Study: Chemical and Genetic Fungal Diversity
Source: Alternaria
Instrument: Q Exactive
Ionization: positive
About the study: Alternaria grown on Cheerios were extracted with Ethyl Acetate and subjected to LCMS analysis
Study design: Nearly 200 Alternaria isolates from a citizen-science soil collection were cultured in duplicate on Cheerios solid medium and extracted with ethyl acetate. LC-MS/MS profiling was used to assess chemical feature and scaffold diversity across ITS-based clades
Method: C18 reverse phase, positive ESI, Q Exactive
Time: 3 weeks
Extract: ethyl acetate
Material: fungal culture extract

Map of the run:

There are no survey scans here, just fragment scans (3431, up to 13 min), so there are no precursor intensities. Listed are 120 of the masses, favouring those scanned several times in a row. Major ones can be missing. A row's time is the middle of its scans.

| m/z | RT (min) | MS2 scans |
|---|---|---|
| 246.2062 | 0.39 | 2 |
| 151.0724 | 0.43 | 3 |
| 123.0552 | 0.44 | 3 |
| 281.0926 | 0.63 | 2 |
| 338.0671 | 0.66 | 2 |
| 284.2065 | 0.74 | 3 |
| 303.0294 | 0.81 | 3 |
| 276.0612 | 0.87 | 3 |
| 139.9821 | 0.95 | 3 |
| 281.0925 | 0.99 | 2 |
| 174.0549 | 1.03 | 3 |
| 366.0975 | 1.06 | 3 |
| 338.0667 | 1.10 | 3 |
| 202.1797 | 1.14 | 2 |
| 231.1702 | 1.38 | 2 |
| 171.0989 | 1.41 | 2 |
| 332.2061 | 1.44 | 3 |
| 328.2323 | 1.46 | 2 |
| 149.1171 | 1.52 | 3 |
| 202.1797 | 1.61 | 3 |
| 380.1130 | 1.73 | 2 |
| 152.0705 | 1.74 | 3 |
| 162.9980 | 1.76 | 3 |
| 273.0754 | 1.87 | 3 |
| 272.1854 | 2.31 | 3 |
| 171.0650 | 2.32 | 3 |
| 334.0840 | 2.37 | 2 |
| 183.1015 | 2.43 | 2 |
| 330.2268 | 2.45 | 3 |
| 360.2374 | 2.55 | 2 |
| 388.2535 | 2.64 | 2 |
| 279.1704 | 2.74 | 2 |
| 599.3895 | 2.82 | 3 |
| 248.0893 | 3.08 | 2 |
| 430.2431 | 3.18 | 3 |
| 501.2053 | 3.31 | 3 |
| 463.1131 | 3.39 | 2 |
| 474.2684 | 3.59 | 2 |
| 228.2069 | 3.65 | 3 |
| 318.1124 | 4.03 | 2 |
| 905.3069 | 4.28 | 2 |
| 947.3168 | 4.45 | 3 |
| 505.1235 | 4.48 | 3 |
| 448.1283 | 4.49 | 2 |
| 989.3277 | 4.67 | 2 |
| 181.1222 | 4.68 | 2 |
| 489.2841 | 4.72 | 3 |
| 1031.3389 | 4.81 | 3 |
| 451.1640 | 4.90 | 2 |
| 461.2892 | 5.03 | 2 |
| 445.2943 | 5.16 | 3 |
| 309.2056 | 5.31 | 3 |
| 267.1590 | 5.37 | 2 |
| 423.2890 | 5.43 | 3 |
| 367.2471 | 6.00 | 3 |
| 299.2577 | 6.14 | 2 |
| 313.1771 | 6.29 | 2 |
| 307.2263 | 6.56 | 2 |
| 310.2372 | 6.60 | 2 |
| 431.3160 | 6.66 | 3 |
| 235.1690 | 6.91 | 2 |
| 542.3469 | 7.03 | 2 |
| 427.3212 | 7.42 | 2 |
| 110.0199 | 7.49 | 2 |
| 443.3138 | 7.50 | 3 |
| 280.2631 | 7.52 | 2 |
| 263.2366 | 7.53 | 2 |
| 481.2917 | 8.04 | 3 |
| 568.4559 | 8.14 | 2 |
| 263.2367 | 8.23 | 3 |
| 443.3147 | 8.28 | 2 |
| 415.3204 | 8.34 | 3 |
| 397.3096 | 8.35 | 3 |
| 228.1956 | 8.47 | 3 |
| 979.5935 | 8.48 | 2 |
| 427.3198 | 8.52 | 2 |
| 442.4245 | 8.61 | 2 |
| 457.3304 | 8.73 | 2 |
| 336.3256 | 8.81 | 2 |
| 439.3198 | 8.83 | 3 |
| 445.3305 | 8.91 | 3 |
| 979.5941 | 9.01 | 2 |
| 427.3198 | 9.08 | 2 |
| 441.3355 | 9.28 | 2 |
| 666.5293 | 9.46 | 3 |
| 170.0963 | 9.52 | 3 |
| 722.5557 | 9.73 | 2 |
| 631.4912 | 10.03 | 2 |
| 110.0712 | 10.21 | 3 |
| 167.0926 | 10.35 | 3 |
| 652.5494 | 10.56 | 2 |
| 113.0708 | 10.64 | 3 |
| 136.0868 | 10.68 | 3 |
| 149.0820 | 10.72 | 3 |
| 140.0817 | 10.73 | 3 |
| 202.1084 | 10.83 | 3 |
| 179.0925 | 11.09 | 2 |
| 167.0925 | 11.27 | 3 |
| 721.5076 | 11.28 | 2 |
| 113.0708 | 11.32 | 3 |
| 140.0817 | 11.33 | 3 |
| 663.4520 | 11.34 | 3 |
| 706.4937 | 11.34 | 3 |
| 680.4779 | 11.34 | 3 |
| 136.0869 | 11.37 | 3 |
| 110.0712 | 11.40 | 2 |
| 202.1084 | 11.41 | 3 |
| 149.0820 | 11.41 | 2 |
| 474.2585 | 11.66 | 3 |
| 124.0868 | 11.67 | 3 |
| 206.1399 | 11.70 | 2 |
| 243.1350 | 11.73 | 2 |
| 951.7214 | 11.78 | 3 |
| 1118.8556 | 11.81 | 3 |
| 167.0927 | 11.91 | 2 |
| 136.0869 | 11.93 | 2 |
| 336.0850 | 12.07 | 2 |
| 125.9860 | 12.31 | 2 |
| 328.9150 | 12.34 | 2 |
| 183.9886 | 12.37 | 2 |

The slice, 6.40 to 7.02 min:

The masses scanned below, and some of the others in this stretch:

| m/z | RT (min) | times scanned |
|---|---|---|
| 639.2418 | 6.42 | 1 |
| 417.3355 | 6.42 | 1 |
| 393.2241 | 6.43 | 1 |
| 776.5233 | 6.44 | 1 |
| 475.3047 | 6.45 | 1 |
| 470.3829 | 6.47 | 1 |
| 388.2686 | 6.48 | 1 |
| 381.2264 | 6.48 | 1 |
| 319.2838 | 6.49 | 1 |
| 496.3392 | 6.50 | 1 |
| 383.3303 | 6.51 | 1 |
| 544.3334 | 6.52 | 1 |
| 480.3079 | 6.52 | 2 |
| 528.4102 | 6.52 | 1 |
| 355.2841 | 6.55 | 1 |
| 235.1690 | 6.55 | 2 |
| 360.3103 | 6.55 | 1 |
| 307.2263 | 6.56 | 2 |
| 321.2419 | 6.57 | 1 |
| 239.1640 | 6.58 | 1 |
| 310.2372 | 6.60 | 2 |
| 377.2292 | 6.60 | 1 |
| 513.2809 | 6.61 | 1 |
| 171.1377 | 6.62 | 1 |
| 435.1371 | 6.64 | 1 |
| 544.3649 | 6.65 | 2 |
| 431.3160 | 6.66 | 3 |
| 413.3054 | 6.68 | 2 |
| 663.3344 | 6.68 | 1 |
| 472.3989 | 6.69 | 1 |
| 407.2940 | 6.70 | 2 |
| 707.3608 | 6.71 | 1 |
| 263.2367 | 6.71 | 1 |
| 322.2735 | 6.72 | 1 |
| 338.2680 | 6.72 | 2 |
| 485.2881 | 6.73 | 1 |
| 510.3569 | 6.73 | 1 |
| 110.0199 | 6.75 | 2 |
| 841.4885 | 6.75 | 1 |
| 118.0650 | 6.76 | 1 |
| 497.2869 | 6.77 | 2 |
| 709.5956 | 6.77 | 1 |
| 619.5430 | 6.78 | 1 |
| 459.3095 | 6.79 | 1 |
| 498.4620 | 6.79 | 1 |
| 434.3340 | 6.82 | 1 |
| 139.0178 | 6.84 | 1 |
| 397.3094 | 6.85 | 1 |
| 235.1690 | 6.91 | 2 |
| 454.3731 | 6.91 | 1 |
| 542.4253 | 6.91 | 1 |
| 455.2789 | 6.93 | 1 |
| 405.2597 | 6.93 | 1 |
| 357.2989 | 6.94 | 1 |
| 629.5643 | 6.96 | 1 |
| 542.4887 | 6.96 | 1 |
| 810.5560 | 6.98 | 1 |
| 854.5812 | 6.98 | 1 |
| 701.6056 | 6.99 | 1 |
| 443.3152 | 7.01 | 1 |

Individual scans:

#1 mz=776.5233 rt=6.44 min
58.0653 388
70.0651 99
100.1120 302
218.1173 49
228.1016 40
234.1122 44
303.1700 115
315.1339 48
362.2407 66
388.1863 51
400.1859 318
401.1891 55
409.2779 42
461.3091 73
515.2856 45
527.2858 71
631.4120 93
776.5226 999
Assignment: By mass alone: 100.1120 C6H14N+, 70.0651 C4H8N+, 58.0653 C3H8N+. Often a marker: 70.0651 (proline immonium); isomers are possible. No confident formula. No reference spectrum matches.

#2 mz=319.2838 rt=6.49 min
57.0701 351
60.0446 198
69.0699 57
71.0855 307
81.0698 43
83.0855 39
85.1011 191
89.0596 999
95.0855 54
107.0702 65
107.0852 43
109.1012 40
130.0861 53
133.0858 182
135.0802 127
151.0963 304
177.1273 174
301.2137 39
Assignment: Assigned ions: 71.0855 C5H11+, 57.0701 C4H9+. Likely formula C18H38O4 ([M+H]+, ion C18H39O4+).

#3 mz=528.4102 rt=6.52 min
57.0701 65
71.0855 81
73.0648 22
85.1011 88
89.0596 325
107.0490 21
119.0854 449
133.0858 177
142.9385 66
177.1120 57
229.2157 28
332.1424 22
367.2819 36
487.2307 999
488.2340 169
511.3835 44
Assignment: Assigned ions: 133.0858 C6H13O3+, 119.0854 C9H11+, 89.0596 C4H9O2+. Composition C26H58NO9+; not identified further. Some main peaks are unassigned, so the spectrum may be mixed.

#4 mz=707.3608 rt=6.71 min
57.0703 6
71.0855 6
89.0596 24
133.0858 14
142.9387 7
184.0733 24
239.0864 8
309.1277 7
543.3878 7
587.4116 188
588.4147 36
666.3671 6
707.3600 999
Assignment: By mass alone: 133.0858 C6H13O3+, 89.0596 C4H9O2+. No confident formula. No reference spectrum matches.

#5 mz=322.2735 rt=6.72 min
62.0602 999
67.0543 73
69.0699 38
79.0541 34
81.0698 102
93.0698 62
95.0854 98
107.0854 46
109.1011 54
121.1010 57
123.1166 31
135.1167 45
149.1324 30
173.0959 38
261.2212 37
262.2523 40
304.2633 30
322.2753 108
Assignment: Fragments: 109.1011 C8H13+, 95.0854 C7H11+, 93.0698 C7H9+, 81.0698 C6H9+, 67.0543 C5H7+, 62.0602 C2H8NO+. Tentatively the lipid NAE 18:3 (C20H35NO2, [M+H]+).

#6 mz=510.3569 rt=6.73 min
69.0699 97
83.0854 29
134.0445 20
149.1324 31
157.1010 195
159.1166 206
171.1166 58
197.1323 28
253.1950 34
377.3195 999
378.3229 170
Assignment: Assigned ions: 377.3195 C28H41+, 171.1166 C13H15+, 159.1166 C12H15+, 157.1010 C12H13+, 69.0699 C5H9+. Ion formula probably C32H48NO4+.

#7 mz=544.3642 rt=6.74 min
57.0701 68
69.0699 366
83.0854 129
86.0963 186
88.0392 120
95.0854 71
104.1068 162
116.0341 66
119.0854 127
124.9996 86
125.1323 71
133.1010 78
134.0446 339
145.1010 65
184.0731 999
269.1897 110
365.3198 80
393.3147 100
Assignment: By mass alone: 119.0854 C9H11+, 104.1068 C5H14NO+, 86.0963 C5H12N+, 83.0854 C6H11+, 69.0699 C5H9+. Often a marker: 104.1068 (choline); isomers are possible. Ranked ion formulas (unconfirmed): C32H50NO6+, score 0.29. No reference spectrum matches.

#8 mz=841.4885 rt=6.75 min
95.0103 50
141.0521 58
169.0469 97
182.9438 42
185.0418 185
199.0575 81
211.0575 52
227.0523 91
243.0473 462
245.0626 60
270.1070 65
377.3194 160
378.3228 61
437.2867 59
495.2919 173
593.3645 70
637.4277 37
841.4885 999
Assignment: Fragments: 495.2919 C25H44NaO8+, 377.3194 C28H41+, 243.0473 C8H12NaO7+, 185.0418 C6H10NaO5+. Likely Roselipin 2B, CCC(C)CC(C)CC(C)C(OC1OC(COC(C)=O)C(O)C(O)C1O)C(C)C=C(C)C(O)C(C)C=C(C)C(O)C(C)C=C(C)C(=O)OCC(O)C(O)C(O)CO or a close isomer (C42H74O15, [M+Na]+).

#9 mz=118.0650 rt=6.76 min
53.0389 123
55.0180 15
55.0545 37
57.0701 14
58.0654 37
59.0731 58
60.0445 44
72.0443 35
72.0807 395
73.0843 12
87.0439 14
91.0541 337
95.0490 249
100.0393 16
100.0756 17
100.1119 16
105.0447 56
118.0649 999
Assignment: Precursor loses HCN to 91.0541. Assigned product ions: 91.0541 C7H7+, 53.0389 C4H5+. Ion formula probably C8H8N+.

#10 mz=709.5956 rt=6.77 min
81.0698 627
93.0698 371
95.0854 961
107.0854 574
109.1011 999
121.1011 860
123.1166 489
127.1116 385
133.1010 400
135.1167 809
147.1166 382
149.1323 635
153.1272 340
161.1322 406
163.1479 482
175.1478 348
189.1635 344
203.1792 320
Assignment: Ranked ion formulas (unconfirmed): C43H81O7+, score 0.59. Top candidate: [M+H]+ of C43H80O7. Assuming C43H81O7+: assigned product ions: 149.1323 C11H17+, 135.1167 C10H15+, 109.1011 C8H13+, 95.0854 C7H11+. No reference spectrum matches.

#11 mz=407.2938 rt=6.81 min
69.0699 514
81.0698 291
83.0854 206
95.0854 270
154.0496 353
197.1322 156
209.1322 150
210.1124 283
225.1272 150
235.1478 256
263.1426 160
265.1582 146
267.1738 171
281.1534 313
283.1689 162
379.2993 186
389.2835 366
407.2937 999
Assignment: Precursor loses H2O to 389.2835, CO to 379.2993. Composition C28H39O2+; not identified further. A better scan would help confirm this.

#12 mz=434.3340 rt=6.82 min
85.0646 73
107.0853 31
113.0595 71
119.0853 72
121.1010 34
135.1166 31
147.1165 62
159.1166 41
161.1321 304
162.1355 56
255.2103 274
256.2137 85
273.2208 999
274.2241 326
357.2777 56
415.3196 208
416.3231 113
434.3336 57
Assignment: Precursor loses H2O to 416.3231. By mass alone: 161.1321 C12H17+, 147.1165 C11H15+, 119.0853 C9H11+, 113.0595 C6H9O2+, 85.0646 C5H9O+. No confident formula. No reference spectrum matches.

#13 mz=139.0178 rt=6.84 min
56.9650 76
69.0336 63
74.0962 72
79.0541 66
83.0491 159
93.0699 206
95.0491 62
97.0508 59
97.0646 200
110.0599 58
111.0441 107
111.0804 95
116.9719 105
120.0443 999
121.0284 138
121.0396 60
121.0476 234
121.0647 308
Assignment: Probably not a sample metabolite as such: calcium adduct ion, CaC4H7N2O+. A better scan would help confirm this.

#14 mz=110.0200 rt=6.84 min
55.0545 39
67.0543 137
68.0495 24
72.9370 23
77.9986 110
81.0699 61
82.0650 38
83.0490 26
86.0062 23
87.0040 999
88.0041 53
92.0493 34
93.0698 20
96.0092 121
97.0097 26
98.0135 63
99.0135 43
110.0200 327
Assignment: No confident formula. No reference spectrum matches.

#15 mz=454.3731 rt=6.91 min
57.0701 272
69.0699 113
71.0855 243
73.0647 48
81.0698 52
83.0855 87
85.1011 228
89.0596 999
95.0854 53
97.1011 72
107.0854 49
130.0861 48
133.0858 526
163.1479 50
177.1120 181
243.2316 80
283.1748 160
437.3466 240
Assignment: Precursor loses NH3 to 437.3466. Fragment formulas: 133.0858 C6H13O3+, 89.0596 C4H9O2+. Tentatively CCCCCCCCCCCOCCOCCOCCOCCOCCOCCO or a related isomer (C23H48O7, [M+NH4]+).

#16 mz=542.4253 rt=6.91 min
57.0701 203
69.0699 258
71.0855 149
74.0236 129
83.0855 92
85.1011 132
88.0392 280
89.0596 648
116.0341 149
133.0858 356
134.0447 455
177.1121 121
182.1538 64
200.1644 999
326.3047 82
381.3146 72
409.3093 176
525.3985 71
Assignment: Fragments: 200.1644 C11H22NO2+, 133.0858 C6H13O3+, 89.0596 C4H9O2+, 71.0855 C5H11+, 69.0699 C5H9+, 57.0701 C4H9+. Ion formula probably C27H60NO9+.

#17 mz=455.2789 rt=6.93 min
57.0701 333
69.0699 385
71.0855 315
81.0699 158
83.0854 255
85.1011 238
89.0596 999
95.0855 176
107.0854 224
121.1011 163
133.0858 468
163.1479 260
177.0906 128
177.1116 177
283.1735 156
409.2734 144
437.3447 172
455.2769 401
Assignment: Precursor loses CH2O2 to 409.2734. Composition C28H39O5+; not identified further. A better scan would help confirm this.

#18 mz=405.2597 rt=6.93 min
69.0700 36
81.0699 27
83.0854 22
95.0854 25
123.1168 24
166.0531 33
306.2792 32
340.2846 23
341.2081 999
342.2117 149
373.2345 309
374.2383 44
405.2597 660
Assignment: Precursor loses CH4O to 373.2345. Likely formula C22H38O5 ([M+Na]+, ion C22H38NaO5+).
Chance of each structure for C22H38O5 [M+Na]+:
- CCCCCC(C=CC1C(OC)CC(=O)C1CCCCCCC(=O)O)OC (0.13)
- not listed (0.87)

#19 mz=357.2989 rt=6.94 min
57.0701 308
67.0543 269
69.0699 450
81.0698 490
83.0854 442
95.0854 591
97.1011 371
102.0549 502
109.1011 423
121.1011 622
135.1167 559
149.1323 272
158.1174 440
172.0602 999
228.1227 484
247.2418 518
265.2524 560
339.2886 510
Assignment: Precursor loses H2O to 339.2886. Composition C21H41O4+; not identified further.

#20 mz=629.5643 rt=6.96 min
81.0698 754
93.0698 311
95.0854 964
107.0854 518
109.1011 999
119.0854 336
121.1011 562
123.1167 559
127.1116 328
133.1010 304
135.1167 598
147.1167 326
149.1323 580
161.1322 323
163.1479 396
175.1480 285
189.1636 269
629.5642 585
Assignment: Ranked ion formulas (unconfirmed): C45H73O+, score 0.87. Top candidate: [M+H]+ of C45H72O. Assuming C45H73O+: peaks explained: 109.1011 C8H13+, 95.0854 C7H11+, 81.0698 C6H9+. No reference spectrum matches.

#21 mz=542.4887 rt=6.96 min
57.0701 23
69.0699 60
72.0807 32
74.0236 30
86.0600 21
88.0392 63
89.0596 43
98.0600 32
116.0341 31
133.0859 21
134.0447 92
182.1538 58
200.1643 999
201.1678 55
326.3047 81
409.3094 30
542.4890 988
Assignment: Ion formula probably C31H64N3O4+.

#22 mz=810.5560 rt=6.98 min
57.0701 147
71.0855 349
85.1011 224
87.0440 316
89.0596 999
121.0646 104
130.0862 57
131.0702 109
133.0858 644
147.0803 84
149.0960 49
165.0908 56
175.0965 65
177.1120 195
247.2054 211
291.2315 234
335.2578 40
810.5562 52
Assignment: Tentatively CCCCCCCCCc1ccc(OCCOCCOCCOCCOCCOCCOCCOCCOCCOCCOCCOCCOCCO)cc1 or a related isomer (C41H76O14, [M+NH4]+).
Chance of each structure for C41H76O14 [M+NH4]+:
- CCCCCCCCCc1ccc(OCCOCCOCCOCCOCCOCCOCCOCCOCCOCCOCCOCCOCCO)cc1 (0.23)
- CCCCCCC(C)(C)c1ccc(OCCOCCOCCOCCOCCOCCOCCOCCOCCOCCOCCOCCOCCO)cc1 (0.05)
- CCC(C)CCC(CC)c1ccc(OCCOCCOCCOCCOCCOCCOCCOCCOCCOCCOCCOCCOCCO)cc1 (0.05)
- CCCCCC(C)(CC)c1ccc(OCCOCCOCCOCCOCCOCCOCCOCCOCCOCCOCCOCCOCCO)cc1 (0.03)
- not listed (0.64)

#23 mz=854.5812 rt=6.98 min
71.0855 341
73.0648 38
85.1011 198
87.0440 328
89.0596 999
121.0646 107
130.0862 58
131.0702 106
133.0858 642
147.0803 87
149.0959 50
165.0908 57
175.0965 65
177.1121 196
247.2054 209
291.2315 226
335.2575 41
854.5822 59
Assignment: Fragment formulas: 133.0858 C6H13O3+, 89.0596 C4H9O2+, 87.0440 C4H7O2+, 71.0855 C5H11+. Tentatively CCCCCCCCCc1ccc(OCCOCCOCCOCCOCCOCCOCCOCCOCCOCCOCCOCCOCCOCCO)cc1 or a related isomer (C43H80O15, [M+NH4]+).
Chance of each structure for C43H80O15 [M+NH4]+:
- CCCCCCCCCc1ccc(OCCOCCOCCOCCOCCOCCOCCOCCOCCOCCOCCOCCOCCOCCO)cc1 (0.33)
- CCC(C)CCC(CC)c1ccc(OCCOCCOCCOCCOCCOCCOCCOCCOCCOCCOCCOCCOCCOCCO)cc1 (0.06)
- CCCCCCC(C)(C)c1ccc(OCCOCCOCCOCCOCCOCCOCCOCCOCCOCCOCCOCCOCCOCCO)cc1 (0.04)
- not listed (0.57)

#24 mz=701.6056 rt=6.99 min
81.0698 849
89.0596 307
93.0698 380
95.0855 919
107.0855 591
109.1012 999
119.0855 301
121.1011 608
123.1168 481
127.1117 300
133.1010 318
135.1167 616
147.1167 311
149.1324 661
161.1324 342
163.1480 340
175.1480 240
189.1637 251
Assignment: By mass alone: 149.1324 C11H17+, 135.1167 C10H15+, 109.1012 C8H13+, 95.0855 C7H11+, 81.0698 C6H9+. No confident formula. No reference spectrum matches. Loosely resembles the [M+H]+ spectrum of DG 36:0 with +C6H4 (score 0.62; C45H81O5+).

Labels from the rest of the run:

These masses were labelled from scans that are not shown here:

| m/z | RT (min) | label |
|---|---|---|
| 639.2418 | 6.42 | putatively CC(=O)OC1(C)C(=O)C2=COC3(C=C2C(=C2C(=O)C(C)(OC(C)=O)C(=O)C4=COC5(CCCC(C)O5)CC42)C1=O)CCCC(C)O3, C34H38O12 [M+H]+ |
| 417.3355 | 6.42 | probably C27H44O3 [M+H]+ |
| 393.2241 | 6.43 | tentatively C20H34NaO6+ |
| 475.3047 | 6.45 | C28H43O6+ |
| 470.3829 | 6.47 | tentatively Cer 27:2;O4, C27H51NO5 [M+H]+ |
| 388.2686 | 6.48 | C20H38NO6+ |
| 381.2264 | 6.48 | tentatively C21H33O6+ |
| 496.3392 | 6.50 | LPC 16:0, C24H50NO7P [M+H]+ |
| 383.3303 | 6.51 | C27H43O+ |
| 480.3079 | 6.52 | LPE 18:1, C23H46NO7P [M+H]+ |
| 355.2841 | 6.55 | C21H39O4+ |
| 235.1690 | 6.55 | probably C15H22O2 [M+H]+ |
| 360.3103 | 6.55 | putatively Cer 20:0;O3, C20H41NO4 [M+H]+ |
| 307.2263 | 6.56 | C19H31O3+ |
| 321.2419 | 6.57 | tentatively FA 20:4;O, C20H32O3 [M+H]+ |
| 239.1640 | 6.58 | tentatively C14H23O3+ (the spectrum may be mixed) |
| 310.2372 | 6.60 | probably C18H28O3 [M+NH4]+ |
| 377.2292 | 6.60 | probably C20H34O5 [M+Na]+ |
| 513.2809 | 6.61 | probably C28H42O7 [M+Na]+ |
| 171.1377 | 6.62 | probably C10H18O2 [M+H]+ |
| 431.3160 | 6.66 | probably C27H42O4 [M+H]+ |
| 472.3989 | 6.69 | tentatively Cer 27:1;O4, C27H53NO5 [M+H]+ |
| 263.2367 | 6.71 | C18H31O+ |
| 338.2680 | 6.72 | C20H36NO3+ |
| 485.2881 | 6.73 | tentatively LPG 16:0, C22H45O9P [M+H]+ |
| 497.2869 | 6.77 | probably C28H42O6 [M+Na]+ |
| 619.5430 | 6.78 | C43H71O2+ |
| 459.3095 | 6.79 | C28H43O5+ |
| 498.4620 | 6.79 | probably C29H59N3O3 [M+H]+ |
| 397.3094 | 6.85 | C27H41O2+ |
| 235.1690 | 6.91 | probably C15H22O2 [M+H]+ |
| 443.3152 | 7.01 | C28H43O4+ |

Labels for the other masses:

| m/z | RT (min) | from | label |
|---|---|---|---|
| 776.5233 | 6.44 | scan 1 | unknown |
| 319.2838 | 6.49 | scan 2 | probably C18H38O4 [M+H]+ |
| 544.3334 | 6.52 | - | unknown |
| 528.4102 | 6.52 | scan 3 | probably C26H58NO9+ (the spectrum may be mixed) |
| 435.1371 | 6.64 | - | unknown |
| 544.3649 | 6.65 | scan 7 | unknown |
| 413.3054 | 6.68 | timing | probably [M+H-H2O]+ of the molecule that gives 431.3160 (C27H42O4) |
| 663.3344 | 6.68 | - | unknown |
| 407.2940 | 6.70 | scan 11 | probably C28H39O2+ |
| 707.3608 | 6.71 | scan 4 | unknown |
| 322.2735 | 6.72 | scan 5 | tentatively NAE 18:3, C20H35NO2 [M+H]+ |
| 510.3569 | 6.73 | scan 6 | tentatively C32H48NO4+ |
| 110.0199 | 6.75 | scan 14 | unknown |
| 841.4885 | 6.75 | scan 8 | likely Roselipin 2B or an isomer, C42H74O15 [M+Na]+ |
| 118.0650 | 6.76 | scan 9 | tentatively C8H8N+ |
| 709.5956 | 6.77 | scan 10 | unknown |
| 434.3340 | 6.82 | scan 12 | unknown |
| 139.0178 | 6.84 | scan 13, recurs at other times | probably a calcium adduct ion (perhaps background, or a peak's tail) |
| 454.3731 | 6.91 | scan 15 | tentatively CCCCCCCCCCCOCCOCCOCCOCCOCCOCCO or an isomer, C23H48O7 [M+NH4]+, usually a lab contaminant |
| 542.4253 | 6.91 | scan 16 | tentatively C27H60NO9+, in a PEG-type series, so probably a contaminant |
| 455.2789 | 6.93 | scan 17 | probably C28H39O5+ |
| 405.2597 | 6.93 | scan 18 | probably C22H38O5 [M+Na]+ |
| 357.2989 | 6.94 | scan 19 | C21H41O4+ |
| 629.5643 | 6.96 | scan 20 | unknown |
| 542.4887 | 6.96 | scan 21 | tentatively C31H64N3O4+ |
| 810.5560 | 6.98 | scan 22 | tentatively CCCCCCCCCc1ccc(OCCOCCOCCOCCOCCOCCOCCOCCOCCOCCOCCOCCOCCO)cc1 or an isomer, C41H76O14 [M+NH4]+, usually a lab contaminant |
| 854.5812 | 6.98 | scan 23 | tentatively CCCCCCCCCc1ccc(OCCOCCOCCOCCOCCOCCOCCOCCOCCOCCOCCOCCOCCOCCO)cc1 or an isomer, C43H80O15 [M+NH4]+, usually a lab contaminant |
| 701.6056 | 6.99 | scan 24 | unknown |

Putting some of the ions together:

- At 6.66 min, 2 masses probably come from one molecule, C27H42O4: 431.3160 [M+H]+ and 413.3054 [M+H-H2O]+.